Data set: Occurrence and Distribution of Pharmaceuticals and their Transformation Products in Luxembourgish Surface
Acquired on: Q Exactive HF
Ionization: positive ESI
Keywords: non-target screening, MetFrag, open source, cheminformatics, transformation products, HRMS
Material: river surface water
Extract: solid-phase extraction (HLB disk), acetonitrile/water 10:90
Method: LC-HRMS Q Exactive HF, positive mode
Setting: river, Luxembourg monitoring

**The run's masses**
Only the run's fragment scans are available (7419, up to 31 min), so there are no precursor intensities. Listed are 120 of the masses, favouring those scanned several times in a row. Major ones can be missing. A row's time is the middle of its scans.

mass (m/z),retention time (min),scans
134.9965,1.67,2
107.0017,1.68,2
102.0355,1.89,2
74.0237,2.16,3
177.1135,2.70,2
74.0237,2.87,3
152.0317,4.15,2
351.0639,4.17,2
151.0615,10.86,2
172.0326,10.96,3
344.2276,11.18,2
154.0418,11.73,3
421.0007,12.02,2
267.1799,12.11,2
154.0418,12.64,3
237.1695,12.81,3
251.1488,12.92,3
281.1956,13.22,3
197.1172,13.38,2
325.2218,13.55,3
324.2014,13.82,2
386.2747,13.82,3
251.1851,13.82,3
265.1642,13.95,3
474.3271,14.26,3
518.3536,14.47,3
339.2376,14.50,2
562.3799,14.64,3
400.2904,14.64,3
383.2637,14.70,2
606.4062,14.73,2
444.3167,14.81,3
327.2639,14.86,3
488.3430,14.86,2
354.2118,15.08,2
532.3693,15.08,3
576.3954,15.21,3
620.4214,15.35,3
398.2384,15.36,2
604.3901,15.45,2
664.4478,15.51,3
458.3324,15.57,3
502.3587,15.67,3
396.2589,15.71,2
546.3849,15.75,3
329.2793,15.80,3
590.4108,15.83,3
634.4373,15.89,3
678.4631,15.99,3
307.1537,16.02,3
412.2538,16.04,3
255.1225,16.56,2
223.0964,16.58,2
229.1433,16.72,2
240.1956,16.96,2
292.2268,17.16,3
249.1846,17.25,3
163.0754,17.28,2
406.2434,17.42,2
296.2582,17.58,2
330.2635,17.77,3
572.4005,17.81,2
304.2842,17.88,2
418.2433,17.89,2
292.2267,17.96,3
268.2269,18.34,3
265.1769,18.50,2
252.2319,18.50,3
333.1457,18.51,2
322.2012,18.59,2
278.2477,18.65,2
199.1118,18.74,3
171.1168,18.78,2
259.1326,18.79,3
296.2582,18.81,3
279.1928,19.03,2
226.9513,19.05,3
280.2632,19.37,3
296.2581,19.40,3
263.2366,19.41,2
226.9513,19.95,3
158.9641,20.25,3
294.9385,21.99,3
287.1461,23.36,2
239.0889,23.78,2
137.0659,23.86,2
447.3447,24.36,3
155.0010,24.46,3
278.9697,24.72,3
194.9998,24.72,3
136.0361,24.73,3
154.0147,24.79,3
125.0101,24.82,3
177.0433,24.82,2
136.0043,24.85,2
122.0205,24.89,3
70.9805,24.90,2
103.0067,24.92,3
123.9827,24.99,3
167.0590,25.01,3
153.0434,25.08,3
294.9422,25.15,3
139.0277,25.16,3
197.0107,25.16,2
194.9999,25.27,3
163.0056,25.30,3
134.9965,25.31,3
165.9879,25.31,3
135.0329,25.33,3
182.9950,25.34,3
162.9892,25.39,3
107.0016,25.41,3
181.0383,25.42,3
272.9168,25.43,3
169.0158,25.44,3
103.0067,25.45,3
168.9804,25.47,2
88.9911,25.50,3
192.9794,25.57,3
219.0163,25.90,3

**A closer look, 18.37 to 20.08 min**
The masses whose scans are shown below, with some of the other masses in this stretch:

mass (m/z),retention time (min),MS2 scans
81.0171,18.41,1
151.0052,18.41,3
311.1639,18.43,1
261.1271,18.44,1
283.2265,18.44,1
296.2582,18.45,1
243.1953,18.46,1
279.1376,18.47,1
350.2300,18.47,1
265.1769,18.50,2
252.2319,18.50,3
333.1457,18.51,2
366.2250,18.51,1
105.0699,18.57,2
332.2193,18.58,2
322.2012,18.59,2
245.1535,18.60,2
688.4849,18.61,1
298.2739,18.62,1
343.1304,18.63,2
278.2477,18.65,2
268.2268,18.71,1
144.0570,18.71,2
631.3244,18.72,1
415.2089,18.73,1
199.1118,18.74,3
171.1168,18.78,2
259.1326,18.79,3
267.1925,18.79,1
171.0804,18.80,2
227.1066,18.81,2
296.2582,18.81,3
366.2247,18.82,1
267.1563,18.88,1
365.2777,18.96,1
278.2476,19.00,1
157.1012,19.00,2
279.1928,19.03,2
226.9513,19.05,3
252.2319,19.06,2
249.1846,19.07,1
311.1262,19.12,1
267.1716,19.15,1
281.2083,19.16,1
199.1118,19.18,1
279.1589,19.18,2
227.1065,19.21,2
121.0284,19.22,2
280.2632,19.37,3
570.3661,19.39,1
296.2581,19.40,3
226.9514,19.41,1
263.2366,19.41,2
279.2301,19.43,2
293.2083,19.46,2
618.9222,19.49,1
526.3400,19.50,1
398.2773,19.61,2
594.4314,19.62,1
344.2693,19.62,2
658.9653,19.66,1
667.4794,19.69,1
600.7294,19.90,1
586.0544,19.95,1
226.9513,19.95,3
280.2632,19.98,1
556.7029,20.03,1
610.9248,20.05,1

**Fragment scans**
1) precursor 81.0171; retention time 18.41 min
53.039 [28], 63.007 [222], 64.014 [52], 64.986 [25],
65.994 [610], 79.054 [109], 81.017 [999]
Precursor loses H2O to 63.007.

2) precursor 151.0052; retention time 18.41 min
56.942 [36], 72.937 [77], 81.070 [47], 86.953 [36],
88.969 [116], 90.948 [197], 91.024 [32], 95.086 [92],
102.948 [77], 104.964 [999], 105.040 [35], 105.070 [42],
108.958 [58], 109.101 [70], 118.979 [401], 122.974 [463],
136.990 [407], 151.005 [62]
Likely inorganic or metal-containing ion.

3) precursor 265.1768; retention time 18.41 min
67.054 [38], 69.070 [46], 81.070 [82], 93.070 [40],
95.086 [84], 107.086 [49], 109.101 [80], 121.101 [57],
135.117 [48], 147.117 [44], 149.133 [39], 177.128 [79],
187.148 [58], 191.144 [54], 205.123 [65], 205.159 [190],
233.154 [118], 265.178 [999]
Tentative composition C14H26NaO3+. This ion alone may not settle the call.
Peak assignments:
- 265.178 precursor
- 205.159 C14H21O+
- 191.144 C13H19O+
- 187.148 C14H19+
- 177.128 C12H17O+
- 149.133 C11H17+
- 147.117 C11H15+
- 135.117 C10H15+
- 121.101 C9H13+
- 109.101 C8H13+
- 107.086 C8H11+
- 95.086 C7H11+
- 93.070 C7H9+
- 81.070 C6H9+
- 69.070 C5H9+
- 67.054 C5H7+

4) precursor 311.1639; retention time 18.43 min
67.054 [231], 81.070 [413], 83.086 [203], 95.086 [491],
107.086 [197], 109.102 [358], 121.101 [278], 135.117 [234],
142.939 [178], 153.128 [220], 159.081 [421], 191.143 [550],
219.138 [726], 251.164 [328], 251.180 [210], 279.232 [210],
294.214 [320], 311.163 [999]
Composition C20H23O3+; not identified further. This scan alone may not settle the call.
Peak assignments:
- 311.163 precursor
- 219.138 C14H19O2+ (loss of C6H4O)
- 191.143 C13H19O+
- 159.081 C11H11O+
- 153.128 C10H17O+
- 135.117 C10H15+
- 121.101 C9H13+
- 109.102 C8H13+
- 107.086 C8H11+
- 95.086 C7H11+
- 83.086 C6H11+
- 81.070 C6H9+
- 67.054 C5H7+

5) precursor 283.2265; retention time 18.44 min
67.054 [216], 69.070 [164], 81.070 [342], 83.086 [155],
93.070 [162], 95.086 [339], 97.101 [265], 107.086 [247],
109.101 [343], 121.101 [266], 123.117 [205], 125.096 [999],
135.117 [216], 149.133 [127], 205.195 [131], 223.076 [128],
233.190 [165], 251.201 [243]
Tentatively the lipid FA 16:2;O methyl ester (C17H30O3, [M+H]+).
Peak assignments:
- 251.201 C16H27O2+ (loss of CH4O)
- 233.190 C16H25O+
- 205.195 C15H25+ (loss of C2H6O3)
- 149.133 C11H17+
- 135.117 C10H15+
- 125.096 C8H13O+
- 123.117 C9H15+
- 121.101 C9H13+
- 109.101 C8H13+
- 107.086 C8H11+
- 97.101 C7H13+
- 95.086 C7H11+
- 93.070 C7H9+
- 83.086 C6H11+
- 81.070 C6H9+
- 69.070 C5H9+
- 67.054 C5H7+

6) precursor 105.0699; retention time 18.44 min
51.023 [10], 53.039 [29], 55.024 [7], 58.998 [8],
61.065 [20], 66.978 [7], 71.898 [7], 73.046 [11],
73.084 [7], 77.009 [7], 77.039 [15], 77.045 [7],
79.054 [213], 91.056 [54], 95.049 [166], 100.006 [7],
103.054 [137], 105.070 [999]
Composition C8H9+; not identified further. This scan alone may not settle the call.

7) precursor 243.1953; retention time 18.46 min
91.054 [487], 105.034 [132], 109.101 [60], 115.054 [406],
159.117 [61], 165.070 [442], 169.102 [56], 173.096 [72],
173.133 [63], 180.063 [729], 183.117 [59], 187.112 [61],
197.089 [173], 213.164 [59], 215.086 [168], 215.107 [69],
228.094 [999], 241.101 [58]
Fragments with one fitting formula: 109.101 C8H13+.

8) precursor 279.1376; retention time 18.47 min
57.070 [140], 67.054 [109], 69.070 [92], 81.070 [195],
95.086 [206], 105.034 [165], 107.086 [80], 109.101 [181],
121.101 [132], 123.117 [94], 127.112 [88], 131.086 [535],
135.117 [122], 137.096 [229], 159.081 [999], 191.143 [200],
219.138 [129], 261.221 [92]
Tentative composition C19H19O2+.
Peak assignments:
- 159.081 C11H11O+
- 137.096 C9H13O+
- 131.086 C10H11+
- 121.101 C9H13+
- 109.101 C8H13+
- 107.086 C8H11+
- 105.034 C7H5O+
- 95.086 C7H11+
- 81.070 C6H9+
- 69.070 C5H9+
- 67.054 C5H7+
- 57.070 C4H9+

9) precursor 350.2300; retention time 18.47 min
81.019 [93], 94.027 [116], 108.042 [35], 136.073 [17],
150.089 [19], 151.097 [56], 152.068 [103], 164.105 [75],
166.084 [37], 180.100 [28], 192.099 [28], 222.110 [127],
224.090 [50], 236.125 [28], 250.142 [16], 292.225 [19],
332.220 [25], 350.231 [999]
C18H33NNaO4+; most likely C18H33NO4 as [M+Na]+. No structure assigned.
Peak assignments:
- 350.231 precursor
- 332.220 C18H31NNaO3+ (loss of H2O)
- 292.225 C16H31NNaO2+ (loss of C2H2O2)
- 250.142 C12H21NNaO3+
- 236.125 C11H19NNaO3+
- 224.090 C9H15NNaO4+
- 222.110 C10H17NNaO3+
- 192.099 C9H15NNaO2+
- 180.100 C8H15NNaO2+
- 166.084 C7H13NNaO2+
- 164.105 C8H15NNaO+
- 152.068 C6H11NNaO2+
- 151.097 C6H15O4+
- 150.089 C7H13NNaO+
- 136.073 C6H11NNaO+
- 108.042 C4H7NNaO+
- 94.027 C3H5NNaO+

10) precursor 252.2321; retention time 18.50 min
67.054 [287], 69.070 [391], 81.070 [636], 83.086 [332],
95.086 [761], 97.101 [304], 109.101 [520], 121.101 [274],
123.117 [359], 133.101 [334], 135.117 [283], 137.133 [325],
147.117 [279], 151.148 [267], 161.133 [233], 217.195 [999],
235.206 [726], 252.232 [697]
Tentatively the lipid FA 16:2 amide (C16H29NO, [M+H]+).
Peak assignments:
- 252.232 precursor
- 235.206 C16H27O+ (loss of NH3)
- 217.195 C16H25+ (loss of H2O + NH3)
- 151.148 C11H19+
- 137.133 C10H17+
- 135.117 C10H15+
- 133.101 C10H13+
- 123.117 C9H15+
- 121.101 C9H13+
- 109.101 C8H13+
- 97.101 C7H13+
- 95.086 C7H11+
- 83.086 C6H11+
- 81.070 C6H9+
- 69.070 C5H9+
- 67.054 C5H7+

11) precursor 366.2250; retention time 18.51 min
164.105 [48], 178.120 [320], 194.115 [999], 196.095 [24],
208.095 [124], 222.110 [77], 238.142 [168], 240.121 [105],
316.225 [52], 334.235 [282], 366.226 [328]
Tentative composition C18H33NNaO5+. This ion alone may not settle the call.
Peak assignments:
- 366.226 precursor
- 240.121 C10H19NNaO4+
- 238.142 C11H21NNaO3+
- 222.110 C10H17NNaO3+
- 208.095 C9H15NNaO3+
- 194.115 C9H17NNaO2+
- 178.120 C9H17NNaO+
- 164.105 C8H15NNaO+

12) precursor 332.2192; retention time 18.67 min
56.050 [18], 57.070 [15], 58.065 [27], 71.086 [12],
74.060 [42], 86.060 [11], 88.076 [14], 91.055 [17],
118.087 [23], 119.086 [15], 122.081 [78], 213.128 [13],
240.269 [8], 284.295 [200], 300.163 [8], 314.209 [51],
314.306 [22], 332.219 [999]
Tentative composition C15H30N3O5+. The call may need more than this one scan.

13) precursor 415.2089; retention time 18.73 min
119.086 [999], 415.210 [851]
C22H32NaO6+; most likely C22H32O6 as [M+Na]+. No structure assigned. This scan alone may not settle the call.
Peak assignments:
- 415.210 precursor
- 119.086 C9H11+
Structure candidates for C22H32O6 [M+Na]+, most likely first:
- Epoxyphomalin C, C=C1C(O)C(O)C2(CC3C(C)=CCC4C(C)(C(=O)O)CCCC34C)OC2C1O (18%)
- 11-Hydroperoxy-H4-neuroprostane, CCC=CCC=CCC=CCC(C=CC1C2CC(OO2)C1CCC(=O)O)OO (10%)
- 10-hydroperoxy-h4-neuroprostane, CCC=CCC1C2CC(OO2)C1C=CC(CC=CCC=CCCC(=O)O)OO (10%)
- CCC=CCC=CCC=CC=CC1CC(C(CC=CCCC(=O)O)OO)OO1 (7%)
- CCC=CCC=CCC(C=CC1C2CC(OO2)C1CC=CCCC(=O)O)OO (3%)
- other (52%)

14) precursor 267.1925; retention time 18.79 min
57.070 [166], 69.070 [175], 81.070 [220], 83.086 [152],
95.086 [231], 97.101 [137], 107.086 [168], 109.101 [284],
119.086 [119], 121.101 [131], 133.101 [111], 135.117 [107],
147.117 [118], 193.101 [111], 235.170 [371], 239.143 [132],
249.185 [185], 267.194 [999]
Fragments with one fitting formula: 97.101 C7H13+, 83.086 C6H11+, 69.070 C5H9+, 57.070 C4H9+.

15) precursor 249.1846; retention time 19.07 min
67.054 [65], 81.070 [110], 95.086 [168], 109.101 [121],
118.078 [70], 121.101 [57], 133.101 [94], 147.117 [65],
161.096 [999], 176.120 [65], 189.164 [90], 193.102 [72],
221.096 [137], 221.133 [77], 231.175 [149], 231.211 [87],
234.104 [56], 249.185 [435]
C16H25O2+; most likely C16H24O2 as [M+H]+. No structure assigned.
Peak assignments:
- 249.185 precursor
- 231.175 C16H23O+ (loss of H2O)
- 189.164 C14H21+ (loss of C2H4O2)
- 161.096 C11H13O+ (loss of C5H12O)
- 147.117 C11H15+
- 133.101 C10H13+
- 121.101 C9H13+
- 109.101 C8H13+
- 95.086 C7H11+
- 81.070 C6H9+
- 67.054 C5H7+

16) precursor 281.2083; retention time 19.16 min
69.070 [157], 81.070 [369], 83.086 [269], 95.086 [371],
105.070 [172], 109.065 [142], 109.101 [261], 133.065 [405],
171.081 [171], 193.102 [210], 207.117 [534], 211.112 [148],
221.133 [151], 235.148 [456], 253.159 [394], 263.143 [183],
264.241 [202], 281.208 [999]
Fragments with one fitting formula: 83.086 C6H11+, 81.070 C6H9+, 69.070 C5H9+.

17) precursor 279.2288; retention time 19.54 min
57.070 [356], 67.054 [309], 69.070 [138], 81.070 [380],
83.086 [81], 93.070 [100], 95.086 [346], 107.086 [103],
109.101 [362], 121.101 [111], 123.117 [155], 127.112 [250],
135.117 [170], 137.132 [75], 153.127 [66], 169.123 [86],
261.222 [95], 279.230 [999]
Fragments with one fitting formula: 83.086 C6H11+, 69.070 C5H9+, 67.054 C5H7+, 57.070 C4H9+.

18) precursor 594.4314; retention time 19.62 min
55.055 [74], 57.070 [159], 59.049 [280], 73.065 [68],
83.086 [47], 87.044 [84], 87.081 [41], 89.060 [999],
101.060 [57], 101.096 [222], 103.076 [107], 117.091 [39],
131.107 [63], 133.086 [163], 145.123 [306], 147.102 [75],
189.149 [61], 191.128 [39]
Fragments with one fitting formula: 89.060 C4H9O2+, 87.044 C4H7O2+, 59.049 C3H7O+, 57.070 C4H9+, 55.055 C4H7+. Often a marker: 89.060 (polyethylene glycol unit); isomers are possible.

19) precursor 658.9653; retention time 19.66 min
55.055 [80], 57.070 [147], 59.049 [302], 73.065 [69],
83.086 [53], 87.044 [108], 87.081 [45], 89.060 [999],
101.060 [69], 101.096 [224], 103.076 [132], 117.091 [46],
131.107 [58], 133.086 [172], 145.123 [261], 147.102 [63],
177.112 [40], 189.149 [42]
Fragments with one fitting formula: 89.060 C4H9O2+, 87.044 C4H7O2+, 83.086 C6H11+, 59.049 C3H7O+, 57.070 C4H9+, 55.055 C4H7+. Often a marker: 89.060 (polyethylene glycol unit); isomers are possible.

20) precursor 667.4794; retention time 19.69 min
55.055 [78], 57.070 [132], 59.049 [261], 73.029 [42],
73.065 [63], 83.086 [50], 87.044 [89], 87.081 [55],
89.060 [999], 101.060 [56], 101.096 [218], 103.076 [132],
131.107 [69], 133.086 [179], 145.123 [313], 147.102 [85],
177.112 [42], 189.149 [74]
Fragments with one fitting formula: 89.060 C4H9O2+, 87.044 C4H7O2+, 83.086 C6H11+, 59.049 C3H7O+, 57.070 C4H9+, 55.055 C4H7+. Often a marker: 89.060 (polyethylene glycol unit); isomers are possible. Ranked ion formulas (unconfirmed): C38H67O9+, score 0.36.

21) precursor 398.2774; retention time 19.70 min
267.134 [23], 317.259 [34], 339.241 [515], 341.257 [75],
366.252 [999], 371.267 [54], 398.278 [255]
Precursor loses CH4O to 366.252.

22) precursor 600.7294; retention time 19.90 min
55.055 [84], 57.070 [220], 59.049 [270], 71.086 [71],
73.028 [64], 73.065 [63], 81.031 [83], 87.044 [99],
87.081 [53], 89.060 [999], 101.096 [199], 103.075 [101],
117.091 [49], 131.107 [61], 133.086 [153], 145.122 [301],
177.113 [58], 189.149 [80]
Fragments with one fitting formula: 89.060 C4H9O2+, 87.044 C4H7O2+, 73.028 C3H5O2+, 71.086 C5H11+, 59.049 C3H7O+, 57.070 C4H9+, 55.055 C4H7+. Often a marker: 89.060 (polyethylene glycol unit); isomers are possible.

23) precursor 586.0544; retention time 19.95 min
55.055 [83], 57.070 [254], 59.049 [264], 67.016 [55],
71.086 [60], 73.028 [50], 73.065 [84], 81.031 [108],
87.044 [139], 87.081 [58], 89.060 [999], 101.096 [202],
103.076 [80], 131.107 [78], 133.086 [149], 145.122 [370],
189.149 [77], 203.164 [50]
Fragments with one fitting formula: 89.060 C4H9O2+, 87.044 C4H7O2+, 71.086 C5H11+, 59.049 C3H7O+, 57.070 C4H9+, 55.055 C4H7+. Often a marker: 89.060 (polyethylene glycol unit); isomers are possible.

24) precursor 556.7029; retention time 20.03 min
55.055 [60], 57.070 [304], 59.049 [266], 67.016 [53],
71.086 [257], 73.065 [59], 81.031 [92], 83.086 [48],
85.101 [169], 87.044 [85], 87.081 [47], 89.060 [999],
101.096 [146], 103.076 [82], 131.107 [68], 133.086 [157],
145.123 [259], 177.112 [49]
Fragments with one fitting formula: 89.060 C4H9O2+, 87.044 C4H7O2+, 85.101 C6H13+, 71.086 C5H11+, 59.049 C3H7O+, 57.070 C4H9+, 55.055 C4H7+. Often a marker: 89.060 (polyethylene glycol unit); isomers are possible.

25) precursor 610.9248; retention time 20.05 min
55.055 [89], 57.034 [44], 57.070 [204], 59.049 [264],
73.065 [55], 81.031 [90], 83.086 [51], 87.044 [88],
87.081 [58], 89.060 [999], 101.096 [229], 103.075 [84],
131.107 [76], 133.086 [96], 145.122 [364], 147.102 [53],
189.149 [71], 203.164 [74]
Fragments with one fitting formula: 89.060 C4H9O2+, 87.044 C4H7O2+, 83.086 C6H11+, 59.049 C3H7O+, 57.070 C4H9+, 55.055 C4H7+. Often a marker: 89.060 (polyethylene glycol unit); isomers are possible.

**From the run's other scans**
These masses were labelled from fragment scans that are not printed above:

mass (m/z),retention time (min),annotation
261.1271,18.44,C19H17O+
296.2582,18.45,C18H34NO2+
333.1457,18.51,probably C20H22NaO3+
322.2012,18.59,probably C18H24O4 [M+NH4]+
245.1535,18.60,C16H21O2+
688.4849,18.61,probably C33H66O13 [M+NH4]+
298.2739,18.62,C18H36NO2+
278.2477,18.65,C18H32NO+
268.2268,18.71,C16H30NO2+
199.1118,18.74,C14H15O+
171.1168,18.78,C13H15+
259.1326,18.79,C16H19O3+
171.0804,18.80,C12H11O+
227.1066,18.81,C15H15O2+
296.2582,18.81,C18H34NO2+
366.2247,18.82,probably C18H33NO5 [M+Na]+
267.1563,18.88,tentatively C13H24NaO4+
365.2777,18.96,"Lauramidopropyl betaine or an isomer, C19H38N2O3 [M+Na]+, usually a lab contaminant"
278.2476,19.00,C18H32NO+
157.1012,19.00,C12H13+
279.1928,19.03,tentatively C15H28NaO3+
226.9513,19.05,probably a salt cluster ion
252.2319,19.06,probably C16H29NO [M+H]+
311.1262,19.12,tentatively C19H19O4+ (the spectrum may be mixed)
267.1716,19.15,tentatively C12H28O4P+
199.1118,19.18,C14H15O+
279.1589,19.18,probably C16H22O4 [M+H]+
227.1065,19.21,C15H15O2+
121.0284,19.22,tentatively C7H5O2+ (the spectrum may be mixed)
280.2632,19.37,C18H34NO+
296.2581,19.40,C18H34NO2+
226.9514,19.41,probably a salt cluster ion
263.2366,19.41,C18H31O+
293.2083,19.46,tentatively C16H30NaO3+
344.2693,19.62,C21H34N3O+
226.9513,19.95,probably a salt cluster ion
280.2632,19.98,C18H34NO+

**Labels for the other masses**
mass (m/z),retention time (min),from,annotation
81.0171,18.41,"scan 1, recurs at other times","no label (perhaps background, or a peak's tail)"
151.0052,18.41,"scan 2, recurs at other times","probably an inorganic or metal-containing ion (perhaps background, or a peak's tail)"
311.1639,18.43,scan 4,probably C20H23O3+
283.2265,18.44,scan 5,"tentatively FA 16:2;O methyl ester, C17H30O3 [M+H]+"
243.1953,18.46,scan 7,no label
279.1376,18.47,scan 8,tentatively C19H19O2+
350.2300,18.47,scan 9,probably C18H33NO4 [M+Na]+
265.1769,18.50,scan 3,tentatively C14H26NaO3+
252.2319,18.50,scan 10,"tentatively FA 16:2 amide, C16H29NO [M+H]+"
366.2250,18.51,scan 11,tentatively C18H33NNaO5+
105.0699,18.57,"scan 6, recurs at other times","probably C8H9+ (perhaps background, or a peak's tail)"
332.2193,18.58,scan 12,tentatively C15H30N3O5+
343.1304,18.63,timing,probably [M+K]+ of the molecule that gives 322.2012 (C18H24O4)
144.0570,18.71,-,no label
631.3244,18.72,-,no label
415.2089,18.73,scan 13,probably C22H32O6 [M+Na]+
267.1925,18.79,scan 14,no label
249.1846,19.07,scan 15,probably C16H24O2 [M+H]+
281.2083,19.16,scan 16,no label
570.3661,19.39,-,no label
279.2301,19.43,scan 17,no label
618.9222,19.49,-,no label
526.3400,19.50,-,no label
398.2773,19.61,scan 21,no label
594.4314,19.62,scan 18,no label
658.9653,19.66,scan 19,no label
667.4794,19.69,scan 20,no label
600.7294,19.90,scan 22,no label
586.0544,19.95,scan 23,no label
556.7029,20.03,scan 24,no label
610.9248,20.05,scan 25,no label

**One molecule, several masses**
- At 18.59 min, 2 masses probably come from one molecule, C18H24O4: 322.2012 [M+NH4]+ and 343.1304 [M+K]+.